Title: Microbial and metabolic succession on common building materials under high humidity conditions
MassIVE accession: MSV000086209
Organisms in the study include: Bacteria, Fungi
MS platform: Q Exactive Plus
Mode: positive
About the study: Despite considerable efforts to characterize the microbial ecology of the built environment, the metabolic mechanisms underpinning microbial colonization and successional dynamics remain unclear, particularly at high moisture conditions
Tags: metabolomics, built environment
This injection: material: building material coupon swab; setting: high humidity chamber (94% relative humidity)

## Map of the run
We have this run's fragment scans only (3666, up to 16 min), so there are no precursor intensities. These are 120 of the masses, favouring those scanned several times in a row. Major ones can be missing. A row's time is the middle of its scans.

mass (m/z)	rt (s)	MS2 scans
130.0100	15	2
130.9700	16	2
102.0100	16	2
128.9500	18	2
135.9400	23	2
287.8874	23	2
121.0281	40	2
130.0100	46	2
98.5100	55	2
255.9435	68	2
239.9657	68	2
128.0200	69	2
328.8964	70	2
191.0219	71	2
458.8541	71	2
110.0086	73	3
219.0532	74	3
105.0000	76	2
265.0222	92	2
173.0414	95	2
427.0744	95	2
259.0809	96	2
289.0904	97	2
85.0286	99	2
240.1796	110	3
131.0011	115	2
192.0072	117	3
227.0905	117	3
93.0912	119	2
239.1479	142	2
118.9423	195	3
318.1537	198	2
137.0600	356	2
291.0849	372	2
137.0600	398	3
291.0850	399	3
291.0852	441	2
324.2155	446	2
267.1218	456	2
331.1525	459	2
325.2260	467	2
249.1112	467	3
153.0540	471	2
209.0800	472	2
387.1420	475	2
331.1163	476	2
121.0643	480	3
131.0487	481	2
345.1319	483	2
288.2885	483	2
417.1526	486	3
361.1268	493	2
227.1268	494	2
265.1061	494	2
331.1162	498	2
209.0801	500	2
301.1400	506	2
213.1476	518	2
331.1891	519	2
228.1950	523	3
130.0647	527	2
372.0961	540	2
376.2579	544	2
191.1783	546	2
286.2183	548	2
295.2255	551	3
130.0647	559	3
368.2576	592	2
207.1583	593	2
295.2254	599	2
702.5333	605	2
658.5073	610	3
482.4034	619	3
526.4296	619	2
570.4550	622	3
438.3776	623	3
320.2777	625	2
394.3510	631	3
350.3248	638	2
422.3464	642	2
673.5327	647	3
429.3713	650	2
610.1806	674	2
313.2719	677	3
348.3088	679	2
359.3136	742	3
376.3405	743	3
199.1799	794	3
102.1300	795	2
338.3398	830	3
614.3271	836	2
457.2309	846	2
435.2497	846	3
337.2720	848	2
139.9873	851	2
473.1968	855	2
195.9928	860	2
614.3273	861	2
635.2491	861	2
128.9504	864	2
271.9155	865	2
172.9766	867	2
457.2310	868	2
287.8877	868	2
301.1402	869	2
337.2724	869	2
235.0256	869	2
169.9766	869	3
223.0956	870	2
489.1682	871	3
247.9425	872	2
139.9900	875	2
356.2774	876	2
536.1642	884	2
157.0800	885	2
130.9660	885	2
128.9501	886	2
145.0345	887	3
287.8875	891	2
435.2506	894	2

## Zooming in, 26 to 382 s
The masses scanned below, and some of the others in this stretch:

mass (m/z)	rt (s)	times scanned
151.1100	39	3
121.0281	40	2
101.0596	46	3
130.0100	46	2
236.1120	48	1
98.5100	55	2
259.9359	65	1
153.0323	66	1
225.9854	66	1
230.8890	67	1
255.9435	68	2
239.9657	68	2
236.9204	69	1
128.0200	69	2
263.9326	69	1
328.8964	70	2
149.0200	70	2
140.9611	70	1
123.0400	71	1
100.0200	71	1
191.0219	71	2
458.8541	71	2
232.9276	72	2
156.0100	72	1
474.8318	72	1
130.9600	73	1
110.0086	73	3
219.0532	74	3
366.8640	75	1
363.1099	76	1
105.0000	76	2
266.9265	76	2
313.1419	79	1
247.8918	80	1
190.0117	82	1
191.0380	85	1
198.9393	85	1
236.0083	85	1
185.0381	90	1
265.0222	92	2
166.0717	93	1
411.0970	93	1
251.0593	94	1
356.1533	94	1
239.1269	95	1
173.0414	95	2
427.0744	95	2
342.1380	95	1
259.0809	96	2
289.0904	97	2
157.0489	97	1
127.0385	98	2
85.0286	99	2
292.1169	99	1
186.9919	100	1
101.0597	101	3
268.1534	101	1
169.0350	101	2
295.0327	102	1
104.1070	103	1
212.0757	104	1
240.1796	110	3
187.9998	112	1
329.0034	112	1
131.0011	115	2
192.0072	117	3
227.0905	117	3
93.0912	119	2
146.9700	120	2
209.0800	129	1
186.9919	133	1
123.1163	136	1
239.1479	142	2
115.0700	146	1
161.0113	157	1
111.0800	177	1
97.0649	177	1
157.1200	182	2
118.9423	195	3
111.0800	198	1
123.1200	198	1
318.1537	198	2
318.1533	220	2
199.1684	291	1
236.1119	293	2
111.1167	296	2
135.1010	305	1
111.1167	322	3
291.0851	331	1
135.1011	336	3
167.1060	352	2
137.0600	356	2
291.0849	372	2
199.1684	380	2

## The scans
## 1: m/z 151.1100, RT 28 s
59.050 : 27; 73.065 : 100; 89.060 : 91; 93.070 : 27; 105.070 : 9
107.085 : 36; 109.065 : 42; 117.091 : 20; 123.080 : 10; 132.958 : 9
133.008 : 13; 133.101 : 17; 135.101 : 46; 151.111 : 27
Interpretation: Ion formula C10H15O+; adduct and structure open.
Fragment ions: 59.050 C3H7O+ (loss of C7H8) | 73.065 C4H9O+ (loss of C6H6) | 93.070 C7H9+ (loss of C3H6O) | 105.070 C8H9+ (loss of C2H6O) | 107.085 C8H11+ (loss of C2H4O) | 109.065 C7H9O+ (loss of C3H6) | 123.080 C8H11O+ (loss of C2H4) | 133.101 C10H13+ (loss of H2O) | 151.111 C10H15O+ (precursor)

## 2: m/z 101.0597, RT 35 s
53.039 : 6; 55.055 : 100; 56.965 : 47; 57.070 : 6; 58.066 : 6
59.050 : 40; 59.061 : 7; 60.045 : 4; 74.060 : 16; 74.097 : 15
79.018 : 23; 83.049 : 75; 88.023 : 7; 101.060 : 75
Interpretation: Likely formula C5H8O2 ([M+H]+, ion C5H9O2+).
Possible structures for C5H8O2 [M+H]+ (probability): 35% Acetylacetone, CC(=O)CC(C)=O | 10% 4-Oxopentanal, CC(=O)CCC=O | 9% Glutaraldehyde, O=CCCCC=O | 46% something else
Fragment ions: 53.039 C4H5+ (loss of CH4O2) | 55.055 C4H7+ (loss of CH2O2) | 57.070 C4H9+ (loss of CO2) | 59.050 C3H7O+ (loss of C2H2O) | 83.049 C5H7O+ (loss of H2O) | 101.060 C5H9O2+ (precursor)

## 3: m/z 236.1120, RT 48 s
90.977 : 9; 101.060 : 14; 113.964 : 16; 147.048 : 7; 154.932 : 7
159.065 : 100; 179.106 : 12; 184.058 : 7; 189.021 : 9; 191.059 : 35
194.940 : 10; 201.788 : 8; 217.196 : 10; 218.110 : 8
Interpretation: Ion formula C9H18NO6+; adduct and structure open.
Possible structures for C9H14O6 [M+NH4]+ (probability): 39% triacetin, CC(=O)OCC(COC(C)=O)OC(C)=O | 61% something else
Fragment ions: 101.060 C5H9O2+ (loss of C4H9NO4) | 159.065 C7H11O4+ (loss of C2H7NO2)

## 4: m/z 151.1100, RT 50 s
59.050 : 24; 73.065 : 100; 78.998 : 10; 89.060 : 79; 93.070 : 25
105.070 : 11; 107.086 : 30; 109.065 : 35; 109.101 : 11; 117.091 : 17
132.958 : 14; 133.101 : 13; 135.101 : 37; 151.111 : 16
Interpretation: Ion formula C10H15O+; adduct and structure open.
Fragment ions: 59.050 C3H7O+ (loss of C7H8) | 73.065 C4H9O+ (loss of C6H6) | 93.070 C7H9+ (loss of C3H6O) | 105.070 C8H9+ (loss of C2H6O) | 107.086 C8H11+ (loss of C2H4O) | 109.065 C7H9O+ (loss of C3H6) | 109.101 C8H13+ (loss of C2H2O) | 133.101 C10H13+ (loss of H2O) | 151.111 C10H15O+ (precursor)

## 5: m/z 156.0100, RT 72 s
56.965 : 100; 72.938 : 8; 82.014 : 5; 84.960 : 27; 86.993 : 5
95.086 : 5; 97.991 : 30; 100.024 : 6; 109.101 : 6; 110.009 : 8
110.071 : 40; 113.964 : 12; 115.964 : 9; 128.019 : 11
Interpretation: Neutral losses: C3H6 to 113.964.

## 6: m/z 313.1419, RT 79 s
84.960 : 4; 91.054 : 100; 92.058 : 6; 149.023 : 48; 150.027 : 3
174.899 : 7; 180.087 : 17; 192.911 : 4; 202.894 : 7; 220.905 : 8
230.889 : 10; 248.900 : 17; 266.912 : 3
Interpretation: Benzyl butyl phthalate, CCCCOC(=O)c1ccccc1C(=O)OCc1ccccc1 or a close isomer (C19H20O4, [M+H]+). Class: Benzene and substituted derivatives.
Possible structures for C19H20O4 [M+H]+ (probability): 47% Benzyl butyl phthalate, CCCCOC(=O)c1ccccc1C(=O)OCc1ccccc1 | 53% something else
Fragment ions: 91.054 C7H7+ | 149.023 C8H5O3+ (loss of C11H16O)

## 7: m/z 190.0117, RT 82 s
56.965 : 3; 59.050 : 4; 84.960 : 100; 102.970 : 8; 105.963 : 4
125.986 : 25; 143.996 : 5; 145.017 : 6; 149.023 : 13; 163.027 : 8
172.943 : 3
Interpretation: Likely calcium adduct ion: CaC3H11O5Na+.

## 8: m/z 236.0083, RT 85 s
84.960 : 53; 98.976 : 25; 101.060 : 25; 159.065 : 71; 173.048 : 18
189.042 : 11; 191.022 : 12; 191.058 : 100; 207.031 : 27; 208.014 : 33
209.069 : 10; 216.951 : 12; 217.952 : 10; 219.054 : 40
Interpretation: Neutral losses: CO to 208.014.

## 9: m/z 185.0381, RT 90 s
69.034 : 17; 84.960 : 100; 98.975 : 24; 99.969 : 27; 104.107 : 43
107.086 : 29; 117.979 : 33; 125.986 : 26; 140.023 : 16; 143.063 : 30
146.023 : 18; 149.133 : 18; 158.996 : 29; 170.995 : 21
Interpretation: Fragments with one fitting formula: 69.034 C4H5O+.

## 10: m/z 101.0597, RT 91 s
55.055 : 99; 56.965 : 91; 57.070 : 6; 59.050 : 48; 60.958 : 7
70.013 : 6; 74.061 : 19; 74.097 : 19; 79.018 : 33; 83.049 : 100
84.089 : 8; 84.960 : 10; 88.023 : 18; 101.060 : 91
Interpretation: Likely formula C5H8O2 ([M+H]+, ion C5H9O2+).
Possible structures for C5H8O2 [M+H]+ (probability): 35% Acetylacetone, CC(=O)CC(C)=O | 10% 4-Oxopentanal, CC(=O)CCC=O | 9% Glutaraldehyde, O=CCCCC=O | 46% something else
Fragment ions: 55.055 C4H7+ (loss of CH2O2) | 57.070 C4H9+ (loss of CO2) | 59.050 C3H7O+ (loss of C2H2O) | 83.049 C5H7O+ (loss of H2O) | 101.060 C5H9O2+ (precursor)

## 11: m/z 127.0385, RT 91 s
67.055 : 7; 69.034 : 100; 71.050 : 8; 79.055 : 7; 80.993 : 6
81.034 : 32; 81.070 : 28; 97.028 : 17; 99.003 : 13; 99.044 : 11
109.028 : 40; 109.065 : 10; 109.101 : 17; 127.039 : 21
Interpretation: Ion formula C6H7O3+; adduct and structure open. Possibly formed in the source.
Fragment ions: 69.034 C4H5O+ (loss of C2H2O2) | 71.050 C4H7O+ (loss of C2O2) | 81.034 C5H5O+ (loss of CH2O2) | 97.028 C5H5O2+ (loss of CH2O) | 99.044 C5H7O2+ (loss of CO) | 109.028 C6H5O2+ (loss of H2O) | 127.039 C6H7O3+ (precursor)

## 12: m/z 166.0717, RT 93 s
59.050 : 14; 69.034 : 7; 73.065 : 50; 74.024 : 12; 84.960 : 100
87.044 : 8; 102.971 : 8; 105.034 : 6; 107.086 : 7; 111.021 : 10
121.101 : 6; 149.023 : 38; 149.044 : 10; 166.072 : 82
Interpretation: Tentative composition C6H8N5O+. This spectrum alone may not be enough to confirm it. Some main peaks are unassigned, so the spectrum may be mixed.

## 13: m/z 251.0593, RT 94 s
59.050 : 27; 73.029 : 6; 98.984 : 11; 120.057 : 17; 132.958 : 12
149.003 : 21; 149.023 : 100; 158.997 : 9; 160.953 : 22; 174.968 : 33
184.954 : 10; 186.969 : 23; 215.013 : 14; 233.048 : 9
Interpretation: Fragments with one fitting formula: 73.029 C3H5O2+, 59.050 C3H7O+.

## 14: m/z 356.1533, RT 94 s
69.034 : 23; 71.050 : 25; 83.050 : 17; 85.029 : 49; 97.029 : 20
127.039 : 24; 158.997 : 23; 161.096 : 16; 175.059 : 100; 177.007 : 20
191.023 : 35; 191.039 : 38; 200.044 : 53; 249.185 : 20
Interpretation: Likely formula C13H22O10 ([M+NH4]+, ion C13H26NO10+).
Fragment ions: 69.034 C4H5O+ | 71.050 C4H7O+ | 83.050 C5H7O+ | 85.029 C4H5O2+ | 97.029 C5H5O2+ | 127.039 C6H7O3+ | 161.096 C11H13O+ | 175.059 C7H11O5+ (loss of C6H15NO5)

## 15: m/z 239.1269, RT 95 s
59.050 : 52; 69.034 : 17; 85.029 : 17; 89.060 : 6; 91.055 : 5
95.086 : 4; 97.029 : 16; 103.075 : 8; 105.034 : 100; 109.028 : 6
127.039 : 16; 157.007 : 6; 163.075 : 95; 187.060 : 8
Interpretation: Likely formula C13H18O4 ([M+H]+, ion C13H19O4+).
Possible structures for C13H18O4 [M+H]+ (probability): 14% 2-[2-(2-methoxyethoxy)ethoxy]-1-phenylethanone, COCCOCCOCC(=O)c1ccccc1 | 9% 1-(2-hydroxypropoxy)propan-2-yl benzoate, CC(O)COCC(C)OC(=O)c1ccccc1 | 77% something else
Fragment ions: 59.050 C3H7O+ (loss of C10H12O3) | 69.034 C4H5O+ (loss of C9H14O3) | 85.029 C4H5O2+ (loss of C9H14O2) | 89.060 C4H9O2+ (loss of C9H10O2) | 91.055 C7H7+ (loss of C6H12O4) | 95.086 C7H11+ (loss of C6H8O4) | 97.029 C5H5O2+ (loss of C8H14O2) | 103.075 C5H11O2+ (loss of C8H8O2) | 105.034 C7H5O+ (loss of C6H14O3) | 109.028 C6H5O2+ (loss of C7H14O2) | 127.039 C6H7O3+ (loss of C7H12O) | 163.075 C10H11O2+ (loss of C3H8O2)

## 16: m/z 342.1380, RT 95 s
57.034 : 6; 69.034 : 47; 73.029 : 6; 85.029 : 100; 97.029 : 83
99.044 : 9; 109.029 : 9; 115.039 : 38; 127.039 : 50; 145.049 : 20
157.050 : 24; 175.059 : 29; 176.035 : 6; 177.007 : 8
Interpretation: Likely formula C12H20O10 ([M+NH4]+, ion C12H24NO10+).
Possible structures for C12H20O10 [M+NH4]+ (probability): 11% bis-fructose 2',1:2,1'-dianhydride, OCC1OC2(COC3(CO2)OC(CO)C(O)C3O)C(O)C1O | 10% OCC1OC(O)C(O)C(O)C1OC1OC2COC(C2O)C1O | 10% OCC1OC2OCC3(OCC(O)C(O)C3O)OC2C(O)C1O | 10% OCC1OC2OC3C(OC(CO)C(O)C3O)OC2C(O)C1O | 9% OCC1OC2OCC3(OC(CO)C(O)C3O)OC2C(O)C1O | 50% something else
Fragment ions: 57.034 C3H5O+ | 69.034 C4H5O+ | 73.029 C3H5O2+ | 85.029 C4H5O2+ | 97.029 C5H5O2+ | 99.044 C5H7O2+ | 109.029 C6H5O2+ | 115.039 C5H7O3+ | 127.039 C6H7O3+ | 145.049 C6H9O4+ (loss of C6H15NO6) | 157.050 C7H9O4+ | 175.059 C7H11O5+ (loss of C5H13NO5) | 176.035 C9H6NO3+

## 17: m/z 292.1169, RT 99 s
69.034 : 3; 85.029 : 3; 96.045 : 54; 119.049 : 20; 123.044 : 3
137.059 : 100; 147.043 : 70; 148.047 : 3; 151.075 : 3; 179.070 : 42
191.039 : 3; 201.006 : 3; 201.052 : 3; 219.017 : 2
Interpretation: Tentative composition C15H18NO5+.
Fragment ions: 96.045 C5H6NO+ (loss of C10H12O4) | 119.049 C8H7O+ (loss of C7H11NO4) | 137.059 C8H9O2+ (loss of C7H9NO3) | 147.043 C9H7O2+ (loss of C6H11NO3) | 179.070 C10H11O3+ (loss of C5H7NO2)

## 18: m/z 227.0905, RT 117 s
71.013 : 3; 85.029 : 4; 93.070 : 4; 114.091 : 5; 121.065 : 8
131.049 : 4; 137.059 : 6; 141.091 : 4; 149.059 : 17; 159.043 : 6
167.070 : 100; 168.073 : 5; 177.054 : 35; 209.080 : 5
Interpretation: Likely formula C11H14O5 ([M+H]+, ion C11H15O5+).
Fragment ions: 85.029 C4H5O2+ (loss of C7H10O3) | 93.070 C7H9+ (loss of C4H6O5) | 121.065 C8H9O+ (loss of C3H6O4) | 131.049 C9H7O+ | 137.059 C8H9O2+ (loss of C3H6O3) | 149.059 C9H9O2+ (loss of C2H6O3) | 159.043 C10H7O2+ | 167.070 C9H11O3+ (loss of C2H4O2) | 177.054 C10H9O3+ | 209.080 C11H13O4+ (loss of H2O)

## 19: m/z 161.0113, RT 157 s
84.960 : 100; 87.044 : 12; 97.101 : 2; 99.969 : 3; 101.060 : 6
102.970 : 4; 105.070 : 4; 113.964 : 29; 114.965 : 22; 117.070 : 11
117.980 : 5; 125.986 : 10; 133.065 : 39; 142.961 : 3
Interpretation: Likely inorganic or metal-containing ion.

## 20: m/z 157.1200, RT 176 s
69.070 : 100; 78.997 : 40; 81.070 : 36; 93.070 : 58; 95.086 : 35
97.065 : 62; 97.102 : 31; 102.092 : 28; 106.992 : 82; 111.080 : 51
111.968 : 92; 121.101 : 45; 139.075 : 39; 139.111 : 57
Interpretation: Ion formula C9H17O2+; adduct and structure open.
Fragment ions: 69.070 C5H9+ (loss of C4H8O2) | 81.070 C6H9+ (loss of C3H8O2) | 93.070 C7H9+ | 95.086 C7H11+ (loss of C2H6O2) | 97.065 C6H9O+ (loss of C3H8O) | 97.102 C7H13+ (loss of C2H4O2) | 111.080 C7H11O+ (loss of C2H6O) | 121.101 C9H13+ (loss of 2 H2O) | 139.111 C9H15O+ (loss of H2O)

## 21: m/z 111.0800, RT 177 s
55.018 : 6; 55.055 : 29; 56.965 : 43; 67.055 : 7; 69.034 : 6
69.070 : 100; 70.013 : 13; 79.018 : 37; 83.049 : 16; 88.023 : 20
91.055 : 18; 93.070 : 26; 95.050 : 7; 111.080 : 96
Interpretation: Ion formula C7H11O+; adduct and structure open.
Fragment ions: 55.018 C3H3O+ (loss of C4H8) | 55.055 C4H7+ (loss of C3H4O) | 67.055 C5H7+ (loss of C2H4O) | 69.034 C4H5O+ (loss of C3H6) | 69.070 C5H9+ (loss of C2H2O) | 83.049 C5H7O+ (loss of C2H4) | 93.070 C7H9+ (loss of H2O) | 95.050 C6H7O+ (loss of CH4) | 111.080 C7H11O+ (precursor)

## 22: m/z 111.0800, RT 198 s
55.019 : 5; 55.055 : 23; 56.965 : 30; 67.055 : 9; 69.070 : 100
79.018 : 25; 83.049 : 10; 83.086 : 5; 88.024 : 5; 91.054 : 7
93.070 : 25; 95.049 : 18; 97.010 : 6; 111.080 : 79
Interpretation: Ion formula C7H11O+; adduct and structure open.
Fragment ions: 55.019 C3H3O+ (loss of C4H8) | 55.055 C4H7+ (loss of C3H4O) | 67.055 C5H7+ (loss of C2H4O) | 69.070 C5H9+ (loss of C2H2O) | 83.049 C5H7O+ (loss of C2H4) | 83.086 C6H11+ (loss of CO) | 93.070 C7H9+ (loss of H2O) | 95.049 C6H7O+ (loss of CH4) | 111.080 C7H11O+ (precursor)

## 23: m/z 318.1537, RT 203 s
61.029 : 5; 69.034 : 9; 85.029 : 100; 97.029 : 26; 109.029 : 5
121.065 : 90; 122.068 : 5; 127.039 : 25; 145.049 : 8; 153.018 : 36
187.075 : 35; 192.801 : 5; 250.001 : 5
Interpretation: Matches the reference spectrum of Salidroside. Formula C14H20O7, ion [M+NH4]+, structure C1(O)C(CO)OC(OCCc2ccc(O)cc2)C(O)C1O. The isomer 2-[4-(2-hydroxyethyl)phenoxy]-6-(hydroxymethyl)oxane-3,4,5-triol (OCCc1ccc(OC2OC(CO)C(O)C(O)C2O)cc1) fits about as well. Compound class: Organooxygen compounds.
Fragment ions: 61.029 C2H5O2+ | 69.034 C4H5O+ | 85.029 C4H5O2+ | 97.029 C5H5O2+ | 109.029 C6H5O2+ | 121.065 C8H9O+ (loss of C6H15NO6) | 127.039 C6H7O3+ (loss of C8H17NO4) | 145.049 C6H9O4+ (loss of C8H15NO3) | 187.075 C12H11O2+

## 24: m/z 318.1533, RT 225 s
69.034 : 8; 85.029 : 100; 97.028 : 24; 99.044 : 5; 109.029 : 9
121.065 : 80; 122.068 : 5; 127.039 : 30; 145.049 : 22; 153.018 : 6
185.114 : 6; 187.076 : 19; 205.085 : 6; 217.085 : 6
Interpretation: C14H20O7, seen as [M+NH4]+. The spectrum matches Salidroside, C1(O)C(OCCc2ccc(O)cc2)OC(CO)C(O)C1O (MSI level 2). Ambiguous: 2-[4-(2-hydroxyethyl)phenoxy]-6-(hydroxymethyl)oxane-3,4,5-triol (OCCc1ccc(OC2OC(CO)C(O)C(O)C2O)cc1) fits too. Class: Organic oxygen compounds > Organooxygen compounds.
Fragment ions: 69.034 C4H5O+ | 85.029 C4H5O2+ | 97.028 C5H5O2+ | 99.044 C5H7O2+ | 109.029 C6H5O2+ | 121.065 C8H9O+ (loss of C6H15NO6) | 127.039 C6H7O3+ (loss of C8H17NO4) | 145.049 C6H9O4+ (loss of C8H15NO3) | 187.076 C12H11O2+ | 205.085 C12H13O3+

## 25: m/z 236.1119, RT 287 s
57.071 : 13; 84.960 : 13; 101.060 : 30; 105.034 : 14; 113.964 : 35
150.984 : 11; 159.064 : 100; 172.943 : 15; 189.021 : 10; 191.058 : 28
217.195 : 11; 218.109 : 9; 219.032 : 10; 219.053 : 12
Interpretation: Likely formula C9H14O6 ([M+NH4]+, ion C9H18NO6+).
Possible structures for C9H14O6 [M+NH4]+ (probability): 10% 1,1-diacetyloxypropan-2-yl acetate, CC(=O)OC(C)C(OC(C)=O)OC(C)=O | 10% triacetin, CC(=O)OCC(COC(C)=O)OC(C)=O | 80% something else
Fragment ions: 57.071 C4H9+ (loss of C5H9NO6) | 101.060 C5H9O2+ (loss of C4H9NO4) | 105.034 C7H5O+ | 159.064 C7H11O4+ (loss of C2H7NO2)

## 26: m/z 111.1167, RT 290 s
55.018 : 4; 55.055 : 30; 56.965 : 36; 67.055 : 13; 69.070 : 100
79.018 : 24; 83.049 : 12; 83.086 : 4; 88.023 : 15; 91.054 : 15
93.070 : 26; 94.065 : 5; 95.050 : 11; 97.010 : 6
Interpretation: Ion formula C8H15+; adduct and structure open.
Fragment ions: 55.055 C4H7+ (loss of C4H8) | 67.055 C5H7+ (loss of C3H8) | 69.070 C5H9+ (loss of C3H6)

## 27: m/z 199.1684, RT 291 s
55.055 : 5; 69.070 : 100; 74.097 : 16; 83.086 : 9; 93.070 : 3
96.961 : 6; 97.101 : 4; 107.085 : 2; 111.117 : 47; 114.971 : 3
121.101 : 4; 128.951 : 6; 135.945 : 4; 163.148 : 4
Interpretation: Likely formula C12H22O2 ([M+H]+, ion C12H23O2+).
Fragment ions: 55.055 C4H7+ (loss of C8H16O2) | 69.070 C5H9+ (loss of C7H14O2) | 83.086 C6H11+ (loss of C6H12O2) | 97.101 C7H13+ (loss of C5H10O2) | 111.117 C8H15+ (loss of C4H8O2)

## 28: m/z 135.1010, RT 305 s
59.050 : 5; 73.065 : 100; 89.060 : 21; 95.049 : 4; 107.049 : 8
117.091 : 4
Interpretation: Ion formula C6H15O3+; adduct and structure open. Class: Organooxygen compounds.
Fragment ions: 59.050 C3H7O+ (loss of C3H8O2) | 73.065 C4H9O+ (loss of C2H6O2) | 89.060 C4H9O2+ (loss of C2H6O)

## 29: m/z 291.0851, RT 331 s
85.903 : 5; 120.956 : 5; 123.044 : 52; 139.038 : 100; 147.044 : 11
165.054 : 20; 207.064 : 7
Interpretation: Level 2: epicatechin | C15H14O6 | [M+H]+ | Oc1cc(O)c2c(c1)OC(c1ccc(O)c(O)c1)C(O)C2 The spectrum does not separate it from 3`,4,4`,5,7-Pentahydroxyflavan (Oc1cc(O)c2c(c1)OC(c1ccc(O)c(O)c1)CC2O). Compound class: Flavonoids.
Fragment ions: 123.044 C7H7O2+ (loss of C8H8O4) | 139.038 C7H7O3+ (loss of C8H8O3) | 147.044 C9H7O2+ (loss of C6H8O4) | 165.054 C9H9O3+ (loss of C6H6O3) | 207.064 C11H11O4+ (loss of C4H4O2)

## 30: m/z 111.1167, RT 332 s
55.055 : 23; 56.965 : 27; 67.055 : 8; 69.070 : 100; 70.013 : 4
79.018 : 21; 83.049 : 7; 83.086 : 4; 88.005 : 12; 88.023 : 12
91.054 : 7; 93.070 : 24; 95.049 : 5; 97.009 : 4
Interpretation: Ion formula C8H15+; adduct and structure open.
Fragment ions: 55.055 C4H7+ (loss of C4H8) | 67.055 C5H7+ (loss of C3H8) | 69.070 C5H9+ (loss of C3H6) | 83.086 C6H11+ (loss of C2H4)

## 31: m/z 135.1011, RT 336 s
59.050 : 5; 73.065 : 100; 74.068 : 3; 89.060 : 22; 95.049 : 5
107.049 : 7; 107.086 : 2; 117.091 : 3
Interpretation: Ion formula C6H15O3+; adduct and structure open. Class: Organooxygen compounds.
Fragment ions: 59.050 C3H7O+ (loss of C3H8O2) | 73.065 C4H9O+ (loss of C2H6O2) | 89.060 C4H9O2+ (loss of C2H6O)

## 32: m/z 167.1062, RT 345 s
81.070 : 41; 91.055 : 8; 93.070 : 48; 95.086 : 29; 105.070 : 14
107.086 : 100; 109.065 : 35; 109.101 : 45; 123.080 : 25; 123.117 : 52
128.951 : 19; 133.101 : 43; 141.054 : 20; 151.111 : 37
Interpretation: Ion formula C10H15O2+; adduct and structure open.
Fragment ions: 81.070 C6H9+ (loss of C4H6O2) | 91.055 C7H7+ (loss of C3H8O2) | 93.070 C7H9+ (loss of C3H6O2) | 95.086 C7H11+ (loss of C3H4O2) | 105.070 C8H9+ (loss of C2H6O2) | 107.086 C8H11+ (loss of C2H4O2) | 109.065 C7H9O+ (loss of C3H6O) | 109.101 C8H13+ (loss of C2H2O2) | 123.080 C8H11O+ (loss of C2H4O) | 123.117 C9H15+ (loss of CO2)

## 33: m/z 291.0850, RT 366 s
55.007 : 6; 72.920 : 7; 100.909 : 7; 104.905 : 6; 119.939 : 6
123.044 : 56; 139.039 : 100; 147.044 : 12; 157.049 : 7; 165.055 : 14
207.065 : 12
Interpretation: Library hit: epicatechin; C15H14O6; [M+H]+; O1c2cc(O)cc(O)c2CC(O)C1c1ccc(O)c(O)c1. Ambiguous: 3`,4,4`,5,7-Pentahydroxyflavan (Oc1cc(O)c2c(c1)OC(c1ccc(O)c(O)c1)CC2O) fits too. Compound class: Phenylpropanoids and polyketides / Flavonoids.
Fragment ions: 123.044 C7H7O2+ (loss of C8H8O4) | 139.039 C7H7O3+ (loss of C8H8O3) | 147.044 C9H7O2+ (loss of C6H8O4) | 165.055 C9H9O3+ (loss of C6H6O3) | 207.065 C11H11O4+ (loss of C4H4O2)

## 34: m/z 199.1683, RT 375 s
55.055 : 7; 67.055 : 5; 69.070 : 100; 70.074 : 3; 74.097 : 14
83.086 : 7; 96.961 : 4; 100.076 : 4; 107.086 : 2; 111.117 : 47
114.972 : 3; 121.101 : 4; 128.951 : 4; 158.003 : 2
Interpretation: Ion formula C12H23O2+; adduct and structure open.
Fragment ions: 55.055 C4H7+ (loss of C8H16O2) | 67.055 C5H7+ (loss of C7H16O2) | 69.070 C5H9+ (loss of C7H14O2) | 83.086 C6H11+ (loss of C6H12O2) | 111.117 C8H15+ (loss of C4H8O2)

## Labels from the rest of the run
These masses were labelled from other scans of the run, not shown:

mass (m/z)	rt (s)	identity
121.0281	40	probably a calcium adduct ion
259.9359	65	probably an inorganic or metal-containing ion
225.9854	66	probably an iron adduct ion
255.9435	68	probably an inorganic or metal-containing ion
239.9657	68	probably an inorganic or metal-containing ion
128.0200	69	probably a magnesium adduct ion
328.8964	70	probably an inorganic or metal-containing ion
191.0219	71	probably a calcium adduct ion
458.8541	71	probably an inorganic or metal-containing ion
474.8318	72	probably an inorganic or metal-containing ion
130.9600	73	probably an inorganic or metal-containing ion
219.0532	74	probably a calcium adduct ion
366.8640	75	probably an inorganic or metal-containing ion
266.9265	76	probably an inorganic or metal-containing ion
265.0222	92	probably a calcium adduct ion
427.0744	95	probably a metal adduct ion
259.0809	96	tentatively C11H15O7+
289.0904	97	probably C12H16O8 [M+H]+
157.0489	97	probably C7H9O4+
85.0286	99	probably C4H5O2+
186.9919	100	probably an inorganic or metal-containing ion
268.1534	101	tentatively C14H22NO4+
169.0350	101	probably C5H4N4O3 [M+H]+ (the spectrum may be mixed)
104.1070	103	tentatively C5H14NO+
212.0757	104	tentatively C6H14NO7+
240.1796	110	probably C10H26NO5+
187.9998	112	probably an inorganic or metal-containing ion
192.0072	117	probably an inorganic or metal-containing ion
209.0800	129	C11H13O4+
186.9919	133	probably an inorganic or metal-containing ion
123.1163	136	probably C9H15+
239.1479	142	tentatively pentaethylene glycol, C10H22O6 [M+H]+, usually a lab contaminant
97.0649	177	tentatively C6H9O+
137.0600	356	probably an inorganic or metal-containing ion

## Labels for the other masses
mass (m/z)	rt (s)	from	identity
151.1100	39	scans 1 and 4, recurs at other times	C10H15O+ (perhaps background, or a peak's tail)
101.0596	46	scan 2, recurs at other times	probably C5H8O2 [M+H]+ (perhaps background, or a peak's tail)
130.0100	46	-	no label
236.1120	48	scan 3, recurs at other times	C9H18NO6+ (perhaps background, or a peak's tail)
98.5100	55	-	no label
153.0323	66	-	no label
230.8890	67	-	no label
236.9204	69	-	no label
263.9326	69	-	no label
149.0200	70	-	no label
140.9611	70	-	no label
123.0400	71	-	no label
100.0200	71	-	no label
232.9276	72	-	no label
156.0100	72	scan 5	no label
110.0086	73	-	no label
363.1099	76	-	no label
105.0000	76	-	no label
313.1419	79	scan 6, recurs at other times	Benzyl butyl phthalate or an isomer, C19H20O4 [M+H]+, usually a lab contaminant (perhaps background, or a peak's tail)
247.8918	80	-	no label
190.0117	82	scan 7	probably a calcium adduct ion
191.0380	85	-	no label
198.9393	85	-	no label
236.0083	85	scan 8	no label
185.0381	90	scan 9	no label
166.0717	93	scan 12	tentatively C6H8N5O+ (the spectrum may be mixed)
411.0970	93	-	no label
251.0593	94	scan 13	no label
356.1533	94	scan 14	probably C13H22O10 [M+NH4]+
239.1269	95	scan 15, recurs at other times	probably C13H18O4 [M+H]+ (perhaps background, or a peak's tail)
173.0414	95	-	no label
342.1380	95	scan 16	probably C12H20O10 [M+NH4]+
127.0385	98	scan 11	C6H7O3+
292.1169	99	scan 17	tentatively C15H18NO5+
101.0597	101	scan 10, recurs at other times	probably C5H8O2 [M+H]+ (perhaps background, or a peak's tail)
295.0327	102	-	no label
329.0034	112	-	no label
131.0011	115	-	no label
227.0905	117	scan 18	probably C11H14O5 [M+H]+
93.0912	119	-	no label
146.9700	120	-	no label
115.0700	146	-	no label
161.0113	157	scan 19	probably an inorganic or metal-containing ion
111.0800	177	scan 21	C7H11O+
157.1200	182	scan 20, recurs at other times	C9H17O2+ (perhaps background, or a peak's tail)
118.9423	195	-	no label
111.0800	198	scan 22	C7H11O+
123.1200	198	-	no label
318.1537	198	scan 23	putatively Salidroside or an isomer, C14H20O7 [M+NH4]+
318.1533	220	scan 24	putatively Salidroside or an isomer, C14H20O7 [M+NH4]+
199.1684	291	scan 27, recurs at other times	probably C12H22O2 [M+H]+ (perhaps background, or a peak's tail)
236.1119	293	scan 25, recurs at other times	probably C9H14O6 [M+NH4]+ (perhaps background, or a peak's tail)
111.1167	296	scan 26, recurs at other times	C8H15+ (perhaps background, or a peak's tail)
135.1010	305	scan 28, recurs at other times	C6H15O3+ (perhaps background, or a peak's tail)
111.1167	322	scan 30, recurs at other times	C8H15+ (perhaps background, or a peak's tail)
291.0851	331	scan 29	putatively epicatechin or an isomer, C15H14O6 [M+H]+
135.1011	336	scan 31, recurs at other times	C6H15O3+ (perhaps background, or a peak's tail)
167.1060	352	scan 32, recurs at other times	C10H15O2+ (perhaps background, or a peak's tail)
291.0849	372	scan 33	putatively epicatechin or an isomer, C15H14O6 [M+H]+
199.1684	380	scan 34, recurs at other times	C12H23O2+ (perhaps background, or a peak's tail)